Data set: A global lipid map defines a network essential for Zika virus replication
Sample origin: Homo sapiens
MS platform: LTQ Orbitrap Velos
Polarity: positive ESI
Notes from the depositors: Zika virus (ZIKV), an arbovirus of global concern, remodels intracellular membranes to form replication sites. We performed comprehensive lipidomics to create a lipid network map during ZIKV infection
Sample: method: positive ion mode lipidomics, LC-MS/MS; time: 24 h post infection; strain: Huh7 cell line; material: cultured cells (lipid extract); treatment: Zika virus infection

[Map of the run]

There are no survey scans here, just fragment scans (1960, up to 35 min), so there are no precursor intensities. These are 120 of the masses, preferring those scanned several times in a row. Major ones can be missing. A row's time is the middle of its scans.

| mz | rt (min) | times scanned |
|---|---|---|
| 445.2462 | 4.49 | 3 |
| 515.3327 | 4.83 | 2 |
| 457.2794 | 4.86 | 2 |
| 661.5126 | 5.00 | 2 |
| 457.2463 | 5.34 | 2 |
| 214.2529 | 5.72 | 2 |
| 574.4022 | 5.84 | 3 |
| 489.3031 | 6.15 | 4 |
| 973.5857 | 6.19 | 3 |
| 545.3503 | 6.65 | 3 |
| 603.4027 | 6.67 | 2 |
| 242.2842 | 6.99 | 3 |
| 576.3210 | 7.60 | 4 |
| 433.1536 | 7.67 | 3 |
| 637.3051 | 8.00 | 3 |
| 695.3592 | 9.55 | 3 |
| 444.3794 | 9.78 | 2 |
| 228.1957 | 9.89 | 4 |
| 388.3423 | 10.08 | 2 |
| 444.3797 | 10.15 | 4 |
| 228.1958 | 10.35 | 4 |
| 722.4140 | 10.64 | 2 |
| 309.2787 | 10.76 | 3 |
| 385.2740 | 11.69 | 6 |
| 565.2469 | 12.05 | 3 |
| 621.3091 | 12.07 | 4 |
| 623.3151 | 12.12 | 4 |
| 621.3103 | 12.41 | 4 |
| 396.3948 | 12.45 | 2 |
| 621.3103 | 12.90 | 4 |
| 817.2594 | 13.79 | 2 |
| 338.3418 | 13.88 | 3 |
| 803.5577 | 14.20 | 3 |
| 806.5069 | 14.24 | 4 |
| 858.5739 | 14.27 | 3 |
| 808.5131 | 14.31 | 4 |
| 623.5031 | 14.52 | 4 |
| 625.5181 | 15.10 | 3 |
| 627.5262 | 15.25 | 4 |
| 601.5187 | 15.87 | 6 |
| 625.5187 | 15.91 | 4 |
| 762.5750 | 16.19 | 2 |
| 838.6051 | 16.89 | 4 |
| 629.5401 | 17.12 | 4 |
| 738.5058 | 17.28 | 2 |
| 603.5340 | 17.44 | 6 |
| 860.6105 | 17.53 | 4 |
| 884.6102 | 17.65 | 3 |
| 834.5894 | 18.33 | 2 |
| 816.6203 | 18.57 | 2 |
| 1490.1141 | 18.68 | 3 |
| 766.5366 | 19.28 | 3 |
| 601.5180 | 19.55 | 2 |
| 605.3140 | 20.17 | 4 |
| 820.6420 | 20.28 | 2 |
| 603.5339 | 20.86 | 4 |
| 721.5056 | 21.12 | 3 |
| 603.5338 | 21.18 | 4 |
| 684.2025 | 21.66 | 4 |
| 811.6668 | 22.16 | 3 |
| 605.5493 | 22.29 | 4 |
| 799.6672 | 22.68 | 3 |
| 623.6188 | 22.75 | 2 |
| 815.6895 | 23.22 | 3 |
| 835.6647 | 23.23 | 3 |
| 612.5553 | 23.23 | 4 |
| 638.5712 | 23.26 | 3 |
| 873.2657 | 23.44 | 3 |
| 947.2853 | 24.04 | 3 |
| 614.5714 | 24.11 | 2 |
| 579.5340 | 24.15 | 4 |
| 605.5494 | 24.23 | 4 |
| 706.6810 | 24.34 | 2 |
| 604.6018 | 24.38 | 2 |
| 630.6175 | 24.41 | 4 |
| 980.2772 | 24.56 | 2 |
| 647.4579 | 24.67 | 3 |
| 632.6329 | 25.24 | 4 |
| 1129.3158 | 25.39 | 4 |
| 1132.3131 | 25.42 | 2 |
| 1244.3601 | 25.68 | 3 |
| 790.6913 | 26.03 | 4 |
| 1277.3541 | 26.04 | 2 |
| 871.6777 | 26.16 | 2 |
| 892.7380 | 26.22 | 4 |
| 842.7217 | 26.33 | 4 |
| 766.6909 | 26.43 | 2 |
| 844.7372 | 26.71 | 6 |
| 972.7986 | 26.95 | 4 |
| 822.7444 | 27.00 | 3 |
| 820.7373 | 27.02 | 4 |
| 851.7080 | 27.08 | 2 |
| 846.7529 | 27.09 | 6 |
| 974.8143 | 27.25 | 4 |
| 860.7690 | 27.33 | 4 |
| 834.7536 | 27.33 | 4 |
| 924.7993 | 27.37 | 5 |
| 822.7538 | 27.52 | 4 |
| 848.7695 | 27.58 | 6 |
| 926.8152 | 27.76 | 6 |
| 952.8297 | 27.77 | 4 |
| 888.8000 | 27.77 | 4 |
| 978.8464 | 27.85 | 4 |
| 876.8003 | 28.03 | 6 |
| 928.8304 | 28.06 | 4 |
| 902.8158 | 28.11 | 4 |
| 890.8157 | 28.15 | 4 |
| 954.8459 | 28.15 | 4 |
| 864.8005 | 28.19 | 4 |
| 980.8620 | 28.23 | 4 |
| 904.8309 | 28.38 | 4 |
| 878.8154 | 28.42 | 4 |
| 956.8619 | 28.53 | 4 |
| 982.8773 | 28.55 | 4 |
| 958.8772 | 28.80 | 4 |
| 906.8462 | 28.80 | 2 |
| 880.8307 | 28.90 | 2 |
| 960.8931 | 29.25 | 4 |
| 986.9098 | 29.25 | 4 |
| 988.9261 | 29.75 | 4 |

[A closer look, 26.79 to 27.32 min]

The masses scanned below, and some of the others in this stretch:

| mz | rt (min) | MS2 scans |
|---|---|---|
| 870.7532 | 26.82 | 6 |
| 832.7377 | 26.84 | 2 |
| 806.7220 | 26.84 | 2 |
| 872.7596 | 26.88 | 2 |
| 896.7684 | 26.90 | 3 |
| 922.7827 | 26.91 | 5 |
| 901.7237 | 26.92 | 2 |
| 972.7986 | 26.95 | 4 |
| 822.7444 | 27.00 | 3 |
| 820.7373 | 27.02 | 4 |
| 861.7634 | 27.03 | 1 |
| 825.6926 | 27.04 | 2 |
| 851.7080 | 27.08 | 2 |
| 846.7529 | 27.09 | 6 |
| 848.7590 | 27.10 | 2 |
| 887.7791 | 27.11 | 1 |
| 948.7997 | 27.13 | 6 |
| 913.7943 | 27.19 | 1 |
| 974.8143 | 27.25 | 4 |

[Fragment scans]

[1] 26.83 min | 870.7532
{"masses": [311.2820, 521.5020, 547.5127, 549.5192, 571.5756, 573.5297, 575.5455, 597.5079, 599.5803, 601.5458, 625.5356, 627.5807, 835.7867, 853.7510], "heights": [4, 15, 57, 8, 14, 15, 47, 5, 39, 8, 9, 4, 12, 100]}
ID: Tentative composition C55H100NO6+. (p = 0.80). Likely class: Glycerolipids.
Annotated peaks:
- 547.5127 = C39H65N+•
- 597.5079 = C36H69O6+
- 853.7510 = C55H99NO5+•

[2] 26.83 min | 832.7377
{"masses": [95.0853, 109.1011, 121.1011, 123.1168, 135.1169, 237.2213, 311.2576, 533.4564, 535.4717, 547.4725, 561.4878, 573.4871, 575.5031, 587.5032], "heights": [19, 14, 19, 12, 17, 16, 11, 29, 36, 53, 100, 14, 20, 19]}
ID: triacylglycerol; TG 49:3; C52H94O6; [M+NH4]+. Sum composition; the individual chains are not resolved.
Annotated peaks:
- 95.0853 = C7H11+
- 109.1011 = C8H13+
- 121.1011 = C9H13+
- 123.1168 = C9H15+
- 135.1169 = C10H15+
- 237.2213 = C16H29O+
- 311.2576 = C19H35O3+
- 533.4564 = C34H61O4+
- 535.4717 = C34H63O4+
- 547.4725 = C35H63O4+
- 561.4878 = C36H65O4+
- 573.4871 = C37H65O4+
- 575.5031 = C37H67O4+
- 587.5032 = C38H67O4+

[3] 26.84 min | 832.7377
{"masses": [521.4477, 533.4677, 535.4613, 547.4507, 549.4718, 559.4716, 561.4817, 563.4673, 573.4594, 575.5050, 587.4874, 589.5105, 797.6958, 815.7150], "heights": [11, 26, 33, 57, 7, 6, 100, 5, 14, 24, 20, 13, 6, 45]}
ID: The ion is C52H98NO6+.

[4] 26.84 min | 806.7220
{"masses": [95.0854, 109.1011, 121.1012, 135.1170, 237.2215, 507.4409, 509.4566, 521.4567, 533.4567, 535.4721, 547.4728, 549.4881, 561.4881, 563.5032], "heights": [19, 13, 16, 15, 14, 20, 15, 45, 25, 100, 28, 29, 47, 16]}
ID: Level 3: TG 47:2 | C50H92O6 | [M+NH4]+.
Annotated peaks:
- 95.0854 = C7H11+
- 109.1011 = C8H13+
- 121.1012 = C9H13+
- 135.1170 = C10H15+
- 237.2215 = C16H29O+
- 507.4409 = C32H59O4+
- 509.4566 = C32H61O4+
- 521.4567 = C33H61O4+
- 533.4567 = C34H61O4+
- 535.4721 = C34H63O4+
- 547.4728 = C35H63O4+
- 549.4881 = C35H65O4+
- 561.4881 = C36H65O4+
- 563.5032 = C36H67O4+

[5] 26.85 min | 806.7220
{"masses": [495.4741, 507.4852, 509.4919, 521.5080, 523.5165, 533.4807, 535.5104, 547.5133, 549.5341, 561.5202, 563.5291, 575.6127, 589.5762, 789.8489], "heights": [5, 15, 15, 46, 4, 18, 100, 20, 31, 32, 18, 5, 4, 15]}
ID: Tentative composition C50H96NO6+.

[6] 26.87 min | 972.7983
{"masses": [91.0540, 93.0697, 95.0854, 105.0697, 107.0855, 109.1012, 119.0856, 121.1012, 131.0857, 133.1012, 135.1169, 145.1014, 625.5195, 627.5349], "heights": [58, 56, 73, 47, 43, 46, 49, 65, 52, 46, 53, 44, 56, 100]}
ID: [M+NH4]+ of TG 60:10, C63H102O6 (rule-based lipid annotation). Sum composition; the individual chains are not resolved.
Annotated peaks:
- 91.0540 = C7H7+
- 93.0697 = C7H9+
- 95.0854 = C7H11+
- 105.0697 = C8H9+
- 107.0855 = C8H11+
- 109.1012 = C8H13+
- 119.0856 = C9H11+
- 121.1012 = C9H13+
- 131.0857 = C10H11+
- 133.1012 = C10H13+
- 135.1169 = C10H15+
- 145.1014 = C11H13+
- 625.5195 = C41H69O4+
- 627.5349 = C41H71O4+

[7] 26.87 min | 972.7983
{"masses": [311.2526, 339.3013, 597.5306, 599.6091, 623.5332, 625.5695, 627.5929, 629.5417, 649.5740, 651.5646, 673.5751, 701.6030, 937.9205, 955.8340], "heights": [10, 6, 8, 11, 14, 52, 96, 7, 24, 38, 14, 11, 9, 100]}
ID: Tentative composition C63H106NO6+. (p = 0.77). Likely class: Glycerolipids.
Annotated peaks:
- 625.5695 = C46H73+
- 627.5929 = C39H79O5+
- 649.5740 = C41H77O5+
- 673.5751 = C43H77O5+

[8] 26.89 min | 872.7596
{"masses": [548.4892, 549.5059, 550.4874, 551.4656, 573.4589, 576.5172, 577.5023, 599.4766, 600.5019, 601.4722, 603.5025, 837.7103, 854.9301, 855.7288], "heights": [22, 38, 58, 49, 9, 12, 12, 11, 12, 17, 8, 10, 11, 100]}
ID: Tentative composition C55H100NO6+. What was isolated is the M+2 isotope of that ion. (p = 0.88)

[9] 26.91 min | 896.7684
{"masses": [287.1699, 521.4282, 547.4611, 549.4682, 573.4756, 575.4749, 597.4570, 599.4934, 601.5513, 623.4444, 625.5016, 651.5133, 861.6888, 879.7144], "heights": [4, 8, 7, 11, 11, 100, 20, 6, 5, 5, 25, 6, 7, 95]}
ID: The ion is C57H102NO6+. This scan alone may not settle the call. Much of the strong signal is not assigned to this ion.

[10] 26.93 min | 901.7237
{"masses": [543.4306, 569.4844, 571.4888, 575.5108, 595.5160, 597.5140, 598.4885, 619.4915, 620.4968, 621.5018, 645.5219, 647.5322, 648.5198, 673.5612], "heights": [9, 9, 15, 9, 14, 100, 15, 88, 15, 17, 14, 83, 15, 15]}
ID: The ion is C57H98NaO6+. This scan alone may not settle the call.

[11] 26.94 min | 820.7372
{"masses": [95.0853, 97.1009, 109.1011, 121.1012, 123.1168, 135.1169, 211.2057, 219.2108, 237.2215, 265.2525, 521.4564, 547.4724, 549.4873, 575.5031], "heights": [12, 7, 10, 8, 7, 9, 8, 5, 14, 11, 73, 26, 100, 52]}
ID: Lipid: TG 48:2 (C51H94O6, [M+NH4]+).
Annotated peaks:
- 95.0853 = C7H11+
- 97.1009 = C7H13+
- 109.1011 = C8H13+
- 121.1012 = C9H13+
- 123.1168 = C9H15+
- 135.1169 = C10H15+
- 211.2057 = C14H27O+
- 219.2108 = C16H27+
- 237.2215 = C16H29O+
- 265.2525 = C18H33O+
- 521.4564 = C33H61O4+
- 547.4724 = C35H63O4+
- 549.4873 = C35H65O4+
- 575.5031 = C37H67O4+

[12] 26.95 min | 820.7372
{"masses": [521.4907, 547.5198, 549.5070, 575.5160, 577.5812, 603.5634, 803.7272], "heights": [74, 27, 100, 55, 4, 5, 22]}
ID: Tentative composition C51H98NO6+.

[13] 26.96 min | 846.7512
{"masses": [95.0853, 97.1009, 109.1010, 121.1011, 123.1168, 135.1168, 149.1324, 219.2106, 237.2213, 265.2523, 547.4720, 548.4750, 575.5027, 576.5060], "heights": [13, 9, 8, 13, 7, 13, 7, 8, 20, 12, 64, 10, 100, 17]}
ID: Level 3: TG 50:3 | C53H96O6 | [M+NH4]+.
Annotated peaks:
- 95.0853 = C7H11+
- 97.1009 = C7H13+
- 109.1010 = C8H13+
- 121.1011 = C9H13+
- 123.1168 = C9H15+
- 135.1168 = C10H15+
- 149.1324 = C11H17+
- 219.2106 = C16H27+
- 237.2213 = C16H29O+
- 265.2523 = C18H33O+
- 547.4720 = C35H63O4+
- 575.5027 = C37H67O4+

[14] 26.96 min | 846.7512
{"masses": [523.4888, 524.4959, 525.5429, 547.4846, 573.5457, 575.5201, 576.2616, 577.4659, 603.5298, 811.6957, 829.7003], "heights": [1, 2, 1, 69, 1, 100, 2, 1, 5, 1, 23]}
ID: Tentative composition C53H100NO6+.

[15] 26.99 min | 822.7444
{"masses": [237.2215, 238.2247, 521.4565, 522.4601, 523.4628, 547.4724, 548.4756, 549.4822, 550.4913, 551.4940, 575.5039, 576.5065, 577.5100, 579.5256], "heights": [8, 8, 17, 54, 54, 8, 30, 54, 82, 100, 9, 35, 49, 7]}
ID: Tentative composition C51H98NO6+. What was isolated is the M+2 isotope of that ion.

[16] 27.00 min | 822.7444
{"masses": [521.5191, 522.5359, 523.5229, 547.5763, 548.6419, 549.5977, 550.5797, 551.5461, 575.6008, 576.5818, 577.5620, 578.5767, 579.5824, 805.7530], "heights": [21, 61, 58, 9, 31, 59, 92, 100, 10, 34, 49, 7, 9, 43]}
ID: The ion is C51H98NO6+. What was isolated is the M+2 isotope of that ion.

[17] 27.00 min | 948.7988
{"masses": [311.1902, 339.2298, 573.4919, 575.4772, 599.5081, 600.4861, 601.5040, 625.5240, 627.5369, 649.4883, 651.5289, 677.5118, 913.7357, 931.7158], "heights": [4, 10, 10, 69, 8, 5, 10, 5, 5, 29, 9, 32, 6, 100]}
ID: Tentative composition C61H106NO6+.

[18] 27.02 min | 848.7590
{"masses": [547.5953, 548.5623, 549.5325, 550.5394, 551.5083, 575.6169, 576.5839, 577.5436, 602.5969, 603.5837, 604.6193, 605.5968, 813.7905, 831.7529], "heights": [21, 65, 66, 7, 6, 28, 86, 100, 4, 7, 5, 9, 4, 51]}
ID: Tentative composition C53H100NO6+. What was isolated is the M+2 isotope of that ion.

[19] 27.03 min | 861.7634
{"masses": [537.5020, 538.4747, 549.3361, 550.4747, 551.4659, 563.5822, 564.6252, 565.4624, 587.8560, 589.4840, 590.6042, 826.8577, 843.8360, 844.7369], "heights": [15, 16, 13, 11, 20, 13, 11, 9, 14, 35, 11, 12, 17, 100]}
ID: The ion is C53H101N2O6+. This ion alone may not settle the call. (p = 0.96).
Annotated peaks:
- 551.4659 = C34H63O5+
- 589.4840 = C37H65O5+
- 844.7369 = C53H98NO6+ (loss of NH3)

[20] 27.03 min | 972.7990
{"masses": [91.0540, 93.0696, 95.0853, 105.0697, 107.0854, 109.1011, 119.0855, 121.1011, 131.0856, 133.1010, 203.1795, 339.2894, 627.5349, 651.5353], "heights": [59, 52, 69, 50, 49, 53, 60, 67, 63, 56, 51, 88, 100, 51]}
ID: Lipid: TG 60:10 (C63H102O6, [M+NH4]+).
Annotated peaks:
- 91.0540 = C7H7+
- 93.0696 = C7H9+
- 95.0853 = C7H11+
- 105.0697 = C8H9+
- 107.0854 = C8H11+
- 109.1011 = C8H13+
- 119.0855 = C9H11+
- 121.1011 = C9H13+
- 131.0856 = C10H11+
- 133.1010 = C10H13+
- 203.1795 = C15H23+
- 339.2894 = C21H39O3+
- 627.5349 = C41H71O4+
- 651.5353 = C43H71O4+

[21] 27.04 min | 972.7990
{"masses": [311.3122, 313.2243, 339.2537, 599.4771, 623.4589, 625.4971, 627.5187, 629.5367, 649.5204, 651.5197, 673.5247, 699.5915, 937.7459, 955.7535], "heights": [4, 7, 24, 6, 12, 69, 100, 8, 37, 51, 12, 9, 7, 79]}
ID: The ion is C63H106NO6+. (p = 0.91). Likely class: Glycerolipids.
Annotated peaks:
- 339.2537 = C20H35O4+
- 625.4971 = C44H65O2+
- 649.5204 = C43H69O4+
- 651.5197 = C42H69NO4+•
- 673.5247 = C41H71NO6+•
- 699.5915 = C45H79O5+

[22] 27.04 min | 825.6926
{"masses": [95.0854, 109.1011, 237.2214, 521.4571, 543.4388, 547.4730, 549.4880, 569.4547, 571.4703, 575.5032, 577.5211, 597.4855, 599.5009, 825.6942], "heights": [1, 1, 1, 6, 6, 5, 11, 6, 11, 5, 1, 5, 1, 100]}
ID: Appears at about the same time as scan 11, and the two masses fit one molecule, C51H94O6, as [M+NH4]+ there and [M+Na]+ here. That would make the ion C51H94NaO6+.
Annotated peaks:
- 95.0854 = C7H11+
- 109.1011 = C8H13+
- 237.2214 = C16H29O+
- 521.4571 = C33H61O4+
- 547.4730 = C35H63O4+
- 569.4547 = C35H62NaO4+
- 577.5211 = C37H69O4+
- 597.4855 = C37H66NaO4+
- 825.6942 = precursor

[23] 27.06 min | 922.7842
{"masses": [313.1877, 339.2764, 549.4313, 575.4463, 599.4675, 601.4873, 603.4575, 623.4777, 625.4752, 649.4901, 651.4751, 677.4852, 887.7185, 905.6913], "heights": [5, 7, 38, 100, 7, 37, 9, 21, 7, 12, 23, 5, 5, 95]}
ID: Tentative composition C59H104NO6+. Much of the strong signal is not assigned to this ion.

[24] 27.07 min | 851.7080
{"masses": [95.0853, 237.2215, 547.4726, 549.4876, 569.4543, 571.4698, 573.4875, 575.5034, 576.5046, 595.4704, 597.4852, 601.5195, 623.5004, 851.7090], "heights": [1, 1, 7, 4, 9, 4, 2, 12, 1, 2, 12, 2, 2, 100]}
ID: Appears at about the same time as scan 13, and the two masses fit one molecule, C53H96O6, as [M+NH4]+ there and [M+Na]+ here. That would make the ion C53H96NaO6+.
Annotated peaks:
- 95.0853 = C7H11+
- 237.2215 = C16H29O+
- 547.4726 = C35H63O4+
- 595.4704 = C37H64NaO4+
- 623.5004 = C39H68NaO4+
- 851.7090 = precursor

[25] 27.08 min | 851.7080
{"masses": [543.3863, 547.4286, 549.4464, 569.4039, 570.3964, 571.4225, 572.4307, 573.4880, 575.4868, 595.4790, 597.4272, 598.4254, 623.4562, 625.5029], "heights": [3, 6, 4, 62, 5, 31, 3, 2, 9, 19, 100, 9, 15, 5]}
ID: Appears at about the same time as scan 13, and together they fit one molecule, C53H96O6, as [M+NH4]+ there and [M+Na]+ here. The ion is then C53H96NaO6+.

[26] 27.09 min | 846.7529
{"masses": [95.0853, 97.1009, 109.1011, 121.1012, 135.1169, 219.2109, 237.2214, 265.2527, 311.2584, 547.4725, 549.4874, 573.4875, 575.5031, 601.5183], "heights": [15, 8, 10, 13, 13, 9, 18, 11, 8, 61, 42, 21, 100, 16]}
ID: [M+NH4]+ of TG 50:3, C53H96O6 (rule-based lipid annotation).
Annotated peaks:
- 95.0853 = C7H11+
- 97.1009 = C7H13+
- 109.1011 = C8H13+
- 121.1012 = C9H13+
- 135.1169 = C10H15+
- 219.2109 = C16H27+
- 237.2214 = C16H29O+
- 265.2527 = C18H33O+
- 311.2584 = C19H35O3+
- 547.4725 = C35H63O4+
- 549.4874 = C35H65O4+
- 573.4875 = C37H65O4+
- 575.5031 = C37H67O4+
- 601.5183 = C39H69O4+

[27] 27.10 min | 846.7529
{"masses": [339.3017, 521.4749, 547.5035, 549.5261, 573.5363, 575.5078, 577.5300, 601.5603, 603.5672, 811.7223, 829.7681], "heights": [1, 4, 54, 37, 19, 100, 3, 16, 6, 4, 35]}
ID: The ion is C53H100NO6+. This scan alone may not settle the call.

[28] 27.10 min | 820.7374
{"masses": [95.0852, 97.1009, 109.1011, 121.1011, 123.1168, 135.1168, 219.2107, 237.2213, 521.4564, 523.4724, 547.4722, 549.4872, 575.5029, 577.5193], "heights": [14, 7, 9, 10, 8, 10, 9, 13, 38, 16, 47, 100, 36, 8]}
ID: triacylglycerol; TG 48:2; C51H94O6; [M+NH4]+.
Annotated peaks:
- 95.0852 = C7H11+
- 97.1009 = C7H13+
- 109.1011 = C8H13+
- 121.1011 = C9H13+
- 123.1168 = C9H15+
- 135.1168 = C10H15+
- 219.2107 = C16H27+
- 237.2213 = C16H29O+
- 521.4564 = C33H61O4+
- 523.4724 = C33H63O4+
- 547.4722 = C35H63O4+
- 549.4872 = C35H65O4+
- 575.5029 = C37H67O4+
- 577.5193 = C37H69O4+

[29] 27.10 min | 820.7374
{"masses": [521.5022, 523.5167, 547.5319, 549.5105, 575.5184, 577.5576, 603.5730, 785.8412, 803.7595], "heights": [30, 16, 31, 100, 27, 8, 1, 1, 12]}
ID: The ion is C51H98NO6+. (p = 0.98). Likely class: Glycerolipids. This scan alone may not settle the call.
Annotated peaks:
- 577.5576 = C38H73O3+

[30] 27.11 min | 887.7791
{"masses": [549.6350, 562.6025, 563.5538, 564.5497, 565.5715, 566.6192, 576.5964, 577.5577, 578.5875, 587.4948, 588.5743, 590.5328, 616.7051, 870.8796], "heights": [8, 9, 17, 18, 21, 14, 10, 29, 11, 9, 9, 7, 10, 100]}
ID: The ion is C55H103N2O6+. This ion alone may not settle the call.

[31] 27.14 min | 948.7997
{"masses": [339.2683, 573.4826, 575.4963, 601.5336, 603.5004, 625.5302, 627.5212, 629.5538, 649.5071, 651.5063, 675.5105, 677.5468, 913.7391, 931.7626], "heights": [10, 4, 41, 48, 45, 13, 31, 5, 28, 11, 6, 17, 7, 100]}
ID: Tentative composition C61H106NO6+.

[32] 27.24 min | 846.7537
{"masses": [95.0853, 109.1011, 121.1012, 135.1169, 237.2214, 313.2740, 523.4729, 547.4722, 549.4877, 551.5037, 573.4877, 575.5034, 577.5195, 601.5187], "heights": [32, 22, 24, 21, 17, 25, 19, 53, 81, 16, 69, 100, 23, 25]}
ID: Lipid: TG 50:3 (C53H96O6, [M+NH4]+).
Annotated peaks:
- 95.0853 = C7H11+
- 109.1011 = C8H13+
- 121.1012 = C9H13+
- 135.1169 = C10H15+
- 237.2214 = C16H29O+
- 313.2740 = C19H37O3+
- 523.4729 = C33H63O4+
- 547.4722 = C35H63O4+
- 549.4877 = C35H65O4+
- 551.5037 = C35H67O4+
- 573.4877 = C37H65O4+
- 575.5034 = C37H67O4+
- 577.5195 = C37H69O4+
- 601.5187 = C39H69O4+

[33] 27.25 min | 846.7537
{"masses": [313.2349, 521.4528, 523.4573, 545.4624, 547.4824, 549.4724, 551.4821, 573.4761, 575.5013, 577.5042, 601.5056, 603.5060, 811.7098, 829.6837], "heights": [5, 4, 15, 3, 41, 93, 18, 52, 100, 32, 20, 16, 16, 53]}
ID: The ion is C53H100NO6+. (p = 1.00). Likely class: Glycerolipids.
Annotated peaks:
- 549.4724 = C34H63NO4+•
- 573.4761 = C36H63NO4+•
- 575.5013 = C37H67O4+
- 601.5056 = C38H67NO4+•

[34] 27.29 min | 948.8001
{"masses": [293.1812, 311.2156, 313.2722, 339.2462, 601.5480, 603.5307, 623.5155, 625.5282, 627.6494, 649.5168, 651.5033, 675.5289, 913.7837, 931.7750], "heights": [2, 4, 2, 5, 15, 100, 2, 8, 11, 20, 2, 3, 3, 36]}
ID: triacylglycerol; TG 58:8; C61H102O6; [M+NH4]+. Only the total of carbons and double bonds is known.
Annotated peaks:
- 649.5168 = C43H69O4+
- 931.7750 = C61H103O6+ (loss of NH3)

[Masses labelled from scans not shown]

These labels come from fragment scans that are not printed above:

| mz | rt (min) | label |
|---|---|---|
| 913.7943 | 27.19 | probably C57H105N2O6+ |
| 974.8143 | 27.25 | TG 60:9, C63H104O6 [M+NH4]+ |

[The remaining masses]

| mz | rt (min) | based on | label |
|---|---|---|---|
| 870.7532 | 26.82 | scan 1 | tentatively C55H100NO6+ |
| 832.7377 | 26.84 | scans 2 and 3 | TG 49:3, C52H94O6 [M+NH4]+ |
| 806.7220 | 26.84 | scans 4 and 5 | TG 47:2, C50H92O6 [M+NH4]+ |
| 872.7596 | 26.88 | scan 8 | perhaps an isotope peak of C55H100NO6+ |
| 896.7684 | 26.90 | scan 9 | probably C57H102NO6+ (the spectrum may be mixed) |
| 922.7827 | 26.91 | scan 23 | tentatively C59H104NO6+ (the spectrum may be mixed) |
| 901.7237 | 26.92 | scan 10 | probably C57H98NaO6+ |
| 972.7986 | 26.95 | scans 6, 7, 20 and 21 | TG 60:10, C63H102O6 [M+NH4]+ |
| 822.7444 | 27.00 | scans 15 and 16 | perhaps an isotope peak of C51H98NO6+ |
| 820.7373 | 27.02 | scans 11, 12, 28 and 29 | TG 48:2, C51H94O6 [M+NH4]+ |
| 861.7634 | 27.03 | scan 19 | probably C53H101N2O6+ |
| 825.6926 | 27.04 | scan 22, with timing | probably [M+Na]+ of the molecule that gives 820.7373 (TG 48:2) |
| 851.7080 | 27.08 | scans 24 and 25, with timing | probably [M+Na]+ of the molecule that gives 846.7529 (TG 50:3) |
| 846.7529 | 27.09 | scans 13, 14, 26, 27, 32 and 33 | TG 50:3, C53H96O6 [M+NH4]+ |
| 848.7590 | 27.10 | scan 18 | perhaps an isotope peak of C53H100NO6+ |
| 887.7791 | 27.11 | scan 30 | probably C55H103N2O6+ |
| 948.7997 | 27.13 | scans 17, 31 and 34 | TG 58:8, C61H102O6 [M+NH4]+ |

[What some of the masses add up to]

- At 27.02 min, 2 masses probably come from one molecule, TG 48:2 (C51H94O6): 820.7373 [M+NH4]+ and 825.6926 [M+Na]+.
- At 27.09 min, 2 masses probably come from one molecule, TG 50:3 (C53H96O6): 846.7529 [M+NH4]+ and 851.7080 [M+Na]+.